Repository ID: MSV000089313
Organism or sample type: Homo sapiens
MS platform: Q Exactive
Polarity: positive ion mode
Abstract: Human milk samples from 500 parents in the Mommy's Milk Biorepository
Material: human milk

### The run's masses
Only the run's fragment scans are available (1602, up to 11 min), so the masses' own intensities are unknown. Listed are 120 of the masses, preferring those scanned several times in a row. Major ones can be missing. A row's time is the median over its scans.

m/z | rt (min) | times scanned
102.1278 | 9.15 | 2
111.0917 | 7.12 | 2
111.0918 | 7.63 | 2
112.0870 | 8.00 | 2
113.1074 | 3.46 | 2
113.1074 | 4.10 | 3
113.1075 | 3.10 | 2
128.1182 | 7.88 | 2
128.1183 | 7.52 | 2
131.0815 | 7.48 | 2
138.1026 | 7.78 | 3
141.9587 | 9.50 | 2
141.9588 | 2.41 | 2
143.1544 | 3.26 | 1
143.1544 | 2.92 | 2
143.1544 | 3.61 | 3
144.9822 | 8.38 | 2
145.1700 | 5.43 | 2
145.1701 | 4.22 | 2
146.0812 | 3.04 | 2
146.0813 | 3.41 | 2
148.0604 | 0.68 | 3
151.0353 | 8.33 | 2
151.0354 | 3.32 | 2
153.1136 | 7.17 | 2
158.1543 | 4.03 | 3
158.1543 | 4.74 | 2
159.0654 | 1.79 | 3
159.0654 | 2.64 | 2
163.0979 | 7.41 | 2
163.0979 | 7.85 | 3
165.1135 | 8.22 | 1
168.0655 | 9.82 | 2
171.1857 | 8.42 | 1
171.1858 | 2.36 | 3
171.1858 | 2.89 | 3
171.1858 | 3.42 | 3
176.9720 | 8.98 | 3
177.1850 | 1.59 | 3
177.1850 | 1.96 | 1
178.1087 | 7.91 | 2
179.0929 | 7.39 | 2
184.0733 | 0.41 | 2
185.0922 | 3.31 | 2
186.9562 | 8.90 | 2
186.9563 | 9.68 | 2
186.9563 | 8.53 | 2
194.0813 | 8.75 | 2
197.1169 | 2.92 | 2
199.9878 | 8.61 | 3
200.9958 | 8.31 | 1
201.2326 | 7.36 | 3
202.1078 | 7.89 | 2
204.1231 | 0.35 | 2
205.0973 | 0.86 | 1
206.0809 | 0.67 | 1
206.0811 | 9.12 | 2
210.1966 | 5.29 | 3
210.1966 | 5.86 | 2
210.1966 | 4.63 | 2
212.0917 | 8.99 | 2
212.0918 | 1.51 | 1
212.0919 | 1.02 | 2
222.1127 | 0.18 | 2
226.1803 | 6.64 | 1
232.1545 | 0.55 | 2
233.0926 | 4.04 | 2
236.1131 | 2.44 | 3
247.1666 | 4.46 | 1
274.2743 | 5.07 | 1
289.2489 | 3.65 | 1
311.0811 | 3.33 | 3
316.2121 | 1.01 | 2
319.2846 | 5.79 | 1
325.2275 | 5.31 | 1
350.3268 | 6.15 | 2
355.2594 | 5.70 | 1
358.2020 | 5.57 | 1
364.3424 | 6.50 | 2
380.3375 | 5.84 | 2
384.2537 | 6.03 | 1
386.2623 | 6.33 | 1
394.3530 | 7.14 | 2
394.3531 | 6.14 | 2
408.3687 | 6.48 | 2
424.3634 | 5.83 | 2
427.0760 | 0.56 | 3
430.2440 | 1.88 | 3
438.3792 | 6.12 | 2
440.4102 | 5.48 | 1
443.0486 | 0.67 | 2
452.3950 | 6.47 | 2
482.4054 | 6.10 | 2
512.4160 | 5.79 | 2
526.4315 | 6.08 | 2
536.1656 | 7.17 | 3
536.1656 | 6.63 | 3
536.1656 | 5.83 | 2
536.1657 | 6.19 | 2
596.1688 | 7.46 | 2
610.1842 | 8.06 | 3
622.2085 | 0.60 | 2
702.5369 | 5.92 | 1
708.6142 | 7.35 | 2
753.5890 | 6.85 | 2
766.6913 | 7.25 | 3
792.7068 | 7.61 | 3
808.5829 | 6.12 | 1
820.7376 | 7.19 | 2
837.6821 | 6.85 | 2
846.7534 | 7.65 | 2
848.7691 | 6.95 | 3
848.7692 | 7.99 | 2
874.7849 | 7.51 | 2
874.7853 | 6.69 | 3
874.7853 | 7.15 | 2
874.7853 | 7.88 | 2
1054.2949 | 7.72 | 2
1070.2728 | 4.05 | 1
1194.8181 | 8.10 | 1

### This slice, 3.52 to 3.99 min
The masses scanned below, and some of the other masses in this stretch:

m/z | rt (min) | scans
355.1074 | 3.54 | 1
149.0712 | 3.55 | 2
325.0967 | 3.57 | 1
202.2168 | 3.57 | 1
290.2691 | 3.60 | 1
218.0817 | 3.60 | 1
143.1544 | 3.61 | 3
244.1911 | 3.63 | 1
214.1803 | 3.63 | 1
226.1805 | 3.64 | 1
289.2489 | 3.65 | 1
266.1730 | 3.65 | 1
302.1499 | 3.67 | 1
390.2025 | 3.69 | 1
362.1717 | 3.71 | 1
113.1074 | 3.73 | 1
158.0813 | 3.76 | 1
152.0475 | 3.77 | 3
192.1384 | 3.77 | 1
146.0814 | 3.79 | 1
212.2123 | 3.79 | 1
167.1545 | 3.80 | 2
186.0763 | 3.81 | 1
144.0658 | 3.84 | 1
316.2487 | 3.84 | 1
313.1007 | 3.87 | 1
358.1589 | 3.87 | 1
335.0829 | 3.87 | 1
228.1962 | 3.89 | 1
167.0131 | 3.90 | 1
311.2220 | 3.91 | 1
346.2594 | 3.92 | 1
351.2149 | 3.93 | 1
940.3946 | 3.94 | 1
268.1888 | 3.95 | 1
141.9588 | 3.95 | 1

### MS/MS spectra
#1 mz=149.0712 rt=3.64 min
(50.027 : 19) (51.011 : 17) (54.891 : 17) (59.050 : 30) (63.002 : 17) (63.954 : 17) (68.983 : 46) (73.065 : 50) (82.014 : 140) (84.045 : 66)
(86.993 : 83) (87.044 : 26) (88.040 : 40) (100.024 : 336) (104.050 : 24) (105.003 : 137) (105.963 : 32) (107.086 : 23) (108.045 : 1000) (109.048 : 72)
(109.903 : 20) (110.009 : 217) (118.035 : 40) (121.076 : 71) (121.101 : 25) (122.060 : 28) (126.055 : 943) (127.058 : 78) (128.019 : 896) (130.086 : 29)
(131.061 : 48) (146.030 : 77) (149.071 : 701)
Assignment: The ion is C8H9N2O+. A better scan would help confirm this. Some main peaks are unassigned, so the spectrum may be mixed.

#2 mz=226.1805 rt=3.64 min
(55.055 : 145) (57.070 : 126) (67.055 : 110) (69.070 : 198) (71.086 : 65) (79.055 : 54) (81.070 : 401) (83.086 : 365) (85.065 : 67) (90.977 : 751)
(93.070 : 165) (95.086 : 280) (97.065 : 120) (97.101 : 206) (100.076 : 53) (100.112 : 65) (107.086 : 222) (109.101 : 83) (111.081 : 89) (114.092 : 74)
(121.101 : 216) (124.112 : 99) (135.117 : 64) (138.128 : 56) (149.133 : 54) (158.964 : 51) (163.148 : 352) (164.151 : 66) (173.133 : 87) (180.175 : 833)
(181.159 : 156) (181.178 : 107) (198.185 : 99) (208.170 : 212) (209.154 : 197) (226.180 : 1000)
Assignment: Ion formula probably C13H24NO2+. Estimated probability 0.88.
Peaks:
  226.180 = C13H24NO2+ (precursor)
  209.154 = C13H21O2+
  208.170 = C13H22NO+
  198.185 = C12H24NO+
  181.159 = C12H21O+
  180.175 = C12H22N+
  173.133 = C13H17+
  163.148 = C12H19+
  149.133 = C11H17+
  138.128 = C9H16N+
  135.117 = C10H15+
  124.112 = C8H14N+
  121.101 = C9H13+
  114.092 = C6H12NO+
  111.081 = C7H11O+
  109.101 = C8H13+
  107.086 = C8H11+
  100.112 = C6H14N+
  100.076 = C5H10NO+
  97.101 = C7H13+
  97.065 = C6H9O+
  95.086 = C7H11+
  93.070 = C7H9+
  85.065 = C5H9O+
  83.086 = C6H11+
  81.070 = C6H9+
  79.055 = C6H7+
  71.086 = C5H11+
  69.070 = C5H9+
  67.055 = C5H7+
  57.070 = C4H9+
  55.055 = C4H7+

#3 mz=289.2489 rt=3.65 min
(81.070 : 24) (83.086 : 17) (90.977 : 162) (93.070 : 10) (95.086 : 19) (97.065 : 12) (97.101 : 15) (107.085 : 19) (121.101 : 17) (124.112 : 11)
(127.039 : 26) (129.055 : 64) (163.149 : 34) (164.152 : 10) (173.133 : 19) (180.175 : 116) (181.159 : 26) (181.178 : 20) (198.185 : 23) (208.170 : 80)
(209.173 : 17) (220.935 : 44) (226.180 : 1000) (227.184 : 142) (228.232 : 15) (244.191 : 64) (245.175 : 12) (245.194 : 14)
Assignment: Ion formula probably C15H33N2O3+. Estimated probability 0.61.
Peaks:
  244.191 = C13H26NO3+
  226.180 = C13H24NO2+
  208.170 = C13H22NO+
  180.175 = C12H22N+
  129.055 = C6H9O3+

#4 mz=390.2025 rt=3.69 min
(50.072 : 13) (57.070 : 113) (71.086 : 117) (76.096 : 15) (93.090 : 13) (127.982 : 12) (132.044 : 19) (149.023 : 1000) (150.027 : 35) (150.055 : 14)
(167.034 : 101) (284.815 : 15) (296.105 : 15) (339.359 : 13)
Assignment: Low-mass fragments fit 71.086 C5H11+, 57.070 C4H9+. No confident formula. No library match.

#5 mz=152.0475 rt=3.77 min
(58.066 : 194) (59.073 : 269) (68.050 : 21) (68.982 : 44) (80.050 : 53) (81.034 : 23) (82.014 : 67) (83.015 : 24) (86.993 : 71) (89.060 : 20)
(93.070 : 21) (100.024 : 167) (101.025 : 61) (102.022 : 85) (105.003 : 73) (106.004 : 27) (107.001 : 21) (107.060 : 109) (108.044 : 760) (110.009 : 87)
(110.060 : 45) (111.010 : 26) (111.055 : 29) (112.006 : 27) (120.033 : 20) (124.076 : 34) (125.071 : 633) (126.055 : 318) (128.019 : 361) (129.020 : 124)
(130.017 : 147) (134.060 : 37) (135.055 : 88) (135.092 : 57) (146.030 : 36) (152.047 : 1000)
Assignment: Low-mass fragments fit 108.044 C6H6NO+, 80.050 C5H6N+, 58.066 C3H8N+. No confident formula. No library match.

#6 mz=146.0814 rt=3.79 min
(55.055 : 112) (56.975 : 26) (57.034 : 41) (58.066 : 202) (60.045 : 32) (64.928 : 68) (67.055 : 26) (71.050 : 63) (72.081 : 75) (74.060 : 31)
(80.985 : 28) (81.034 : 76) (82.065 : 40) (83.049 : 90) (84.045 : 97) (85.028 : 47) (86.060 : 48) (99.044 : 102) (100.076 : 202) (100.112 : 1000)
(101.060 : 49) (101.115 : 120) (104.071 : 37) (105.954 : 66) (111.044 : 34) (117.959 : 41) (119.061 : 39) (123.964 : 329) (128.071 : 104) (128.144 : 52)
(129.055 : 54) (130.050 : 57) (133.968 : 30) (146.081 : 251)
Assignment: Ion formula probably C6H12NO3+. Some main peaks are unassigned, so the spectrum may be mixed.

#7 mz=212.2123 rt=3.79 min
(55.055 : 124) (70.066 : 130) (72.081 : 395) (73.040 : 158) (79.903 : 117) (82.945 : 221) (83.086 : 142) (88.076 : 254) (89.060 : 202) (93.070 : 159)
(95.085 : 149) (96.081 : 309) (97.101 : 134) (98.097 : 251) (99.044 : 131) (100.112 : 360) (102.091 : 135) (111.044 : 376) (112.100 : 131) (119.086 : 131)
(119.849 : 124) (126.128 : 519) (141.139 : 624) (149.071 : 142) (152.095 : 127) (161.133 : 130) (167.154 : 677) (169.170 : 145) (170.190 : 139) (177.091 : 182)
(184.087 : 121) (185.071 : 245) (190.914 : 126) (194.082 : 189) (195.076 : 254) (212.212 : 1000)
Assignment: Ion C12H26N3+, likely [M+H]+ of C12H25N3; structure open. A better scan would help confirm this. Estimated probability 0.82.
Peaks:
  212.212 = C12H26N3+ (precursor)
  170.190 = C11H24N+
  169.170 = C10H21N2+
  167.154 = C10H19N2+
  141.139 = C8H17N2+
  126.128 = C8H16N+
  100.112 = C6H14N+
  98.097 = C6H12N+
  97.101 = C7H13+
  96.081 = C6H10N+
  95.085 = C7H11+
  93.070 = C7H9+
  83.086 = C6H11+
  72.081 = C4H10N+
  70.066 = C4H8N+
  55.055 = C4H7+

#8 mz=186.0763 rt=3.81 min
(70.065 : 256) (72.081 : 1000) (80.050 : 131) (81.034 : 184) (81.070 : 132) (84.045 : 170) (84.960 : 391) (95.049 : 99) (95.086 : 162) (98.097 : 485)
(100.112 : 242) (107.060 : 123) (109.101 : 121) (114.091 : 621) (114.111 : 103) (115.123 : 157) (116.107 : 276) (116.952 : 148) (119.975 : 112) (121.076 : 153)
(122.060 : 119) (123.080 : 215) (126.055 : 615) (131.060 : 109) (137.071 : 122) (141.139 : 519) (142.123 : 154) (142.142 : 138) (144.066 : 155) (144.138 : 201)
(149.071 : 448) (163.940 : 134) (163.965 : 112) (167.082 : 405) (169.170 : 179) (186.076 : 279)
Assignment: Ion formula probably C8H12NO4+.

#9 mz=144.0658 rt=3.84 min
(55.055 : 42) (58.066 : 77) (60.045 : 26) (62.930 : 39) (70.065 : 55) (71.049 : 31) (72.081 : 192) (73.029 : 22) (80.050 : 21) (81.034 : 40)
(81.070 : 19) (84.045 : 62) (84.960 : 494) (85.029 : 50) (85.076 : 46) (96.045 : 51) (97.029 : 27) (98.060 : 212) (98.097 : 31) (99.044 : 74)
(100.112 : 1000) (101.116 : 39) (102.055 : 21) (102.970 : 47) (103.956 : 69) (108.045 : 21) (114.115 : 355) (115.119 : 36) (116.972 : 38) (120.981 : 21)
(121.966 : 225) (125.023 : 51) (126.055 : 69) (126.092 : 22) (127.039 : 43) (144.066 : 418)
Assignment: The ion is C6H10NO3+. Another ion of the same compound would help confirm this. Some main peaks are unassigned, so the spectrum may be mixed.

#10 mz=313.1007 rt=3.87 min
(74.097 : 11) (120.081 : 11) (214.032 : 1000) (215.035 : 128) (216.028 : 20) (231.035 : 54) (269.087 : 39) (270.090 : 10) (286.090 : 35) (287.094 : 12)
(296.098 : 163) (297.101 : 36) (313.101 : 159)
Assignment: Ion formula probably C17H17N2O2S+. Estimated probability 0.67.
Peaks:
  313.101 = C17H17N2O2S+ (precursor)
  296.098 = C17H16N2OS+•
  214.032 = C12H8NOS+

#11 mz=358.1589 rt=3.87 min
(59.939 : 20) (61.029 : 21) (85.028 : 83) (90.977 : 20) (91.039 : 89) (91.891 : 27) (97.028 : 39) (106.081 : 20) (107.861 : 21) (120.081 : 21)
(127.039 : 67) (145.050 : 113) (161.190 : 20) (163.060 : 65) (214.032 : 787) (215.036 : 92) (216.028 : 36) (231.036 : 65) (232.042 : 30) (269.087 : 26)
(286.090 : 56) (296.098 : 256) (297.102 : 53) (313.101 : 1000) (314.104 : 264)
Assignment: Mass differences fit C2H7N to 313.101. Ranked ion formulas (unconfirmed): C19H24N3O2S+ 0.53. If right, neutral C19H23N3O2S, [M+H]+. Under C19H24N3O2S+: assigned product ions: 313.101 C17H17N2O2S+, 286.090 C16H16NO2S+, 214.032 C12H8NOS+, 85.028 C4H5O2+. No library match.

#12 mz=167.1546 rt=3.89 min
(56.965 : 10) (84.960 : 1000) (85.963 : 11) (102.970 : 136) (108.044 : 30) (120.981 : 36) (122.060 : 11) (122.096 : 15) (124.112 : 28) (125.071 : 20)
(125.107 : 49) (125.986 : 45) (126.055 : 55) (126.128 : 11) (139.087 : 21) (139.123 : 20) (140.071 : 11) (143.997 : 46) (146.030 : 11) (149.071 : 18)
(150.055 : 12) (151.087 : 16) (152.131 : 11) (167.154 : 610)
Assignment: Ion formula probably C10H19N2+. Another ion of the same compound would help confirm this. Some main peaks are unassigned, so the spectrum may be mixed.

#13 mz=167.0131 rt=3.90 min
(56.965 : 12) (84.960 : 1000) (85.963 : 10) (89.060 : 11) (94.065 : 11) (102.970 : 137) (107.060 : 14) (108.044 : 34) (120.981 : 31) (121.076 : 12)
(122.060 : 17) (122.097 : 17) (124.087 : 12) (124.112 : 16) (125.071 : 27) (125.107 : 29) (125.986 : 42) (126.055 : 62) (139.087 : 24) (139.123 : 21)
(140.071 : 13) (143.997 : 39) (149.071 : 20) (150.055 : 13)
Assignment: Likely calcium adduct ion: CaC5H7N2O2+. Estimated probability 0.65.

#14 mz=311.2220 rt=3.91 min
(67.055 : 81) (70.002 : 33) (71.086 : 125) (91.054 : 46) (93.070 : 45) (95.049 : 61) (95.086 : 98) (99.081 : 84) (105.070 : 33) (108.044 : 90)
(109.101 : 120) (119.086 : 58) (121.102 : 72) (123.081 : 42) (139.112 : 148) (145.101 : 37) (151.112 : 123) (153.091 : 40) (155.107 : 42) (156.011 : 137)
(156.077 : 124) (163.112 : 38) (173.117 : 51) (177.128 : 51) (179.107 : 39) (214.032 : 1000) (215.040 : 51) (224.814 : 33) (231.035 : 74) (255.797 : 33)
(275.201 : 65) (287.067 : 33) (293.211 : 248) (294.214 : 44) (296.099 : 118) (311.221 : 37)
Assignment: Ion formula probably C18H31O4+. Some main peaks are unassigned, so the spectrum may be mixed.

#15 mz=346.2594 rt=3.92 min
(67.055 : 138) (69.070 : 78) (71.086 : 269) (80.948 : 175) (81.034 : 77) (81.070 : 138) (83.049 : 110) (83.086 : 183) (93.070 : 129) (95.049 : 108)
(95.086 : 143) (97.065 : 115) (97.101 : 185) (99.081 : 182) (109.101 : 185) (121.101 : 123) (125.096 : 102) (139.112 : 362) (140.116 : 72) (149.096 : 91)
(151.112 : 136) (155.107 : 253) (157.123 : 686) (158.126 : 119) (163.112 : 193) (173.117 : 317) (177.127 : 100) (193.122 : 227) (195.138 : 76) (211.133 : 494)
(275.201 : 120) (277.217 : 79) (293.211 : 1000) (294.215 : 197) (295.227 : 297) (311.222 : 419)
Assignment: Ion formula probably C18H36NO5+. Estimated probability 0.86.
Peaks:
  311.222 = C18H31O4+
  293.211 = C18H29O3+
  275.201 = C18H27O2+
  177.127 = C12H17O+
  173.117 = C9H17O3+
  163.112 = C11H15O+
  157.123 = C9H17O2+
  155.107 = C9H15O2+
  151.112 = C10H15O+
  149.096 = C10H13O+
  139.112 = C9H15O+
  125.096 = C8H13O+
  121.101 = C9H13+
  109.101 = C8H13+
  99.081 = C6H11O+
  97.101 = C7H13+
  97.065 = C6H9O+
  95.086 = C7H11+
  95.049 = C6H7O+
  93.070 = C7H9+
  83.086 = C6H11+
  83.049 = C5H7O+
  81.070 = C6H9+
  81.034 = C5H5O+
  71.086 = C5H11+
  69.070 = C5H9+
  67.055 = C5H7+

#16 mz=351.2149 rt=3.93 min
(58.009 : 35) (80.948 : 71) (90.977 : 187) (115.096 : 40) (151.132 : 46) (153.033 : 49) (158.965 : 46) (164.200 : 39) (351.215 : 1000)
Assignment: Ion formula probably C18H32NaO5+. Another ion of the same compound would help confirm this.

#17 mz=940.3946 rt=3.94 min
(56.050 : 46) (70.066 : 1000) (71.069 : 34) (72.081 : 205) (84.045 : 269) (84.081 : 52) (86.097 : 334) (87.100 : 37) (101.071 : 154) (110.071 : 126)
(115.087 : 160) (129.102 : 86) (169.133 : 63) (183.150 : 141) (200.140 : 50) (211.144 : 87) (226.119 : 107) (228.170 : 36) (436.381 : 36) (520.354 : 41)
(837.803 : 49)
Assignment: Low-mass fragments fit 169.133 C9H17N2O+, 129.102 C6H13N2O+, 115.087 C5H11N2O+, 110.071 C5H8N3+, 101.071 C4H9N2O+, 86.097 C5H12N+, 84.081 C5H10N+, 84.045 C4H6NO+, 72.081 C4H10N+, 70.066 C4H8N+. No confident formula. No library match.

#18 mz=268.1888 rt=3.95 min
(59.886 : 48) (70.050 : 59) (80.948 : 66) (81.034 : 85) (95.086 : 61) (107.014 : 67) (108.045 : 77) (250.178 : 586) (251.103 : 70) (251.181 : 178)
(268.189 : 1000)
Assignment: Mass differences fit H2O to 250.178. No confident formula. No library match.

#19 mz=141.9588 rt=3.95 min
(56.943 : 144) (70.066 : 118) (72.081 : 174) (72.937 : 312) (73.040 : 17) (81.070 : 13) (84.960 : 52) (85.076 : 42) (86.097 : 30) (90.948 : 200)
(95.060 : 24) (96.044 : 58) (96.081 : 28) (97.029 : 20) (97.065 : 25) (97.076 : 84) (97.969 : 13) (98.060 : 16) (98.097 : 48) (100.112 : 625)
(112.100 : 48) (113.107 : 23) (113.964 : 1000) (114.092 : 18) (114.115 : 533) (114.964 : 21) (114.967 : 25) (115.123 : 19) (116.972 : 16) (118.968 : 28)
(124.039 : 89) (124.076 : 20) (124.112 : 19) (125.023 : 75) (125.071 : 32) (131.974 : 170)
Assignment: Reads as inorganic or metal-containing ion. Estimated probability 0.80.

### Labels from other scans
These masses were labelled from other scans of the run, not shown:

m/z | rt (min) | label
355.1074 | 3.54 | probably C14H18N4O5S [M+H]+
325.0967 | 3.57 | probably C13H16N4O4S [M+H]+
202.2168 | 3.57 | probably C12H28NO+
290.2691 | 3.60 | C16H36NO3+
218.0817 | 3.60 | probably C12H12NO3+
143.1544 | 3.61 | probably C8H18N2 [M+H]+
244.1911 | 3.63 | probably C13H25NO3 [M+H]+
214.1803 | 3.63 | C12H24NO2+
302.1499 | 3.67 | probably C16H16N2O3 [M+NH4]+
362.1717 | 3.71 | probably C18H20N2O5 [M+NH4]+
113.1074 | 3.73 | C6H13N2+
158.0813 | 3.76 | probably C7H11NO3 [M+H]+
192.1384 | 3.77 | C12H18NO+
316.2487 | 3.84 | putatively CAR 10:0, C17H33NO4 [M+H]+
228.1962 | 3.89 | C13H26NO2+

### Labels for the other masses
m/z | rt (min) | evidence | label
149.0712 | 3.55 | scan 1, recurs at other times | probably C8H9N2O+ (the spectrum may be mixed) (perhaps background, or a peak's tail)
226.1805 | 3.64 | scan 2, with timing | probably [M+H-H2O]+ of the molecule that gives 244.1911 (C13H25NO3)
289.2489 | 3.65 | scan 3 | tentatively C15H33N2O3+
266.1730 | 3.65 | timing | probably [M+Na]+ of the molecule that gives 244.1911 (C13H25NO3)
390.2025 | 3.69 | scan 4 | unassigned
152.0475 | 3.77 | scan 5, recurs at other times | unassigned (perhaps background, or a peak's tail)
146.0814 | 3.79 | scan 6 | tentatively C6H12NO3+ (the spectrum may be mixed)
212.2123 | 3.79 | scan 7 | probably C12H25N3 [M+H]+
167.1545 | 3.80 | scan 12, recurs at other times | tentatively C10H19N2+ (the spectrum may be mixed) (perhaps background, or a peak's tail)
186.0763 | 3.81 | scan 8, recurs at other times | tentatively C8H12NO4+ (perhaps background, or a peak's tail)
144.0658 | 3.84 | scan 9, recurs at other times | probably C6H10NO3+ (the spectrum may be mixed) (perhaps background, or a peak's tail)
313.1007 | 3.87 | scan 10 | tentatively C17H17N2O2S+
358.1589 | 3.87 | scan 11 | unassigned
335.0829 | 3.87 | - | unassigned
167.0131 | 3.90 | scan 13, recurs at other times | probably a calcium adduct ion (perhaps background, or a peak's tail)
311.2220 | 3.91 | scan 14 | tentatively C18H31O4+ (the spectrum may be mixed)
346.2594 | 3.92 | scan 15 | tentatively C18H36NO5+
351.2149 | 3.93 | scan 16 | tentatively C18H32NaO5+
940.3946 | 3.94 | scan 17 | unassigned
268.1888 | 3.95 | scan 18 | unassigned
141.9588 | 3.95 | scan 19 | probably an inorganic or metal-containing ion

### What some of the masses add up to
- At 3.63 min, 3 masses probably come from one molecule, C13H25NO3: 244.1911 [M+H]+, 266.1730 [M+Na]+ and 226.1805 [M+H-H2O]+.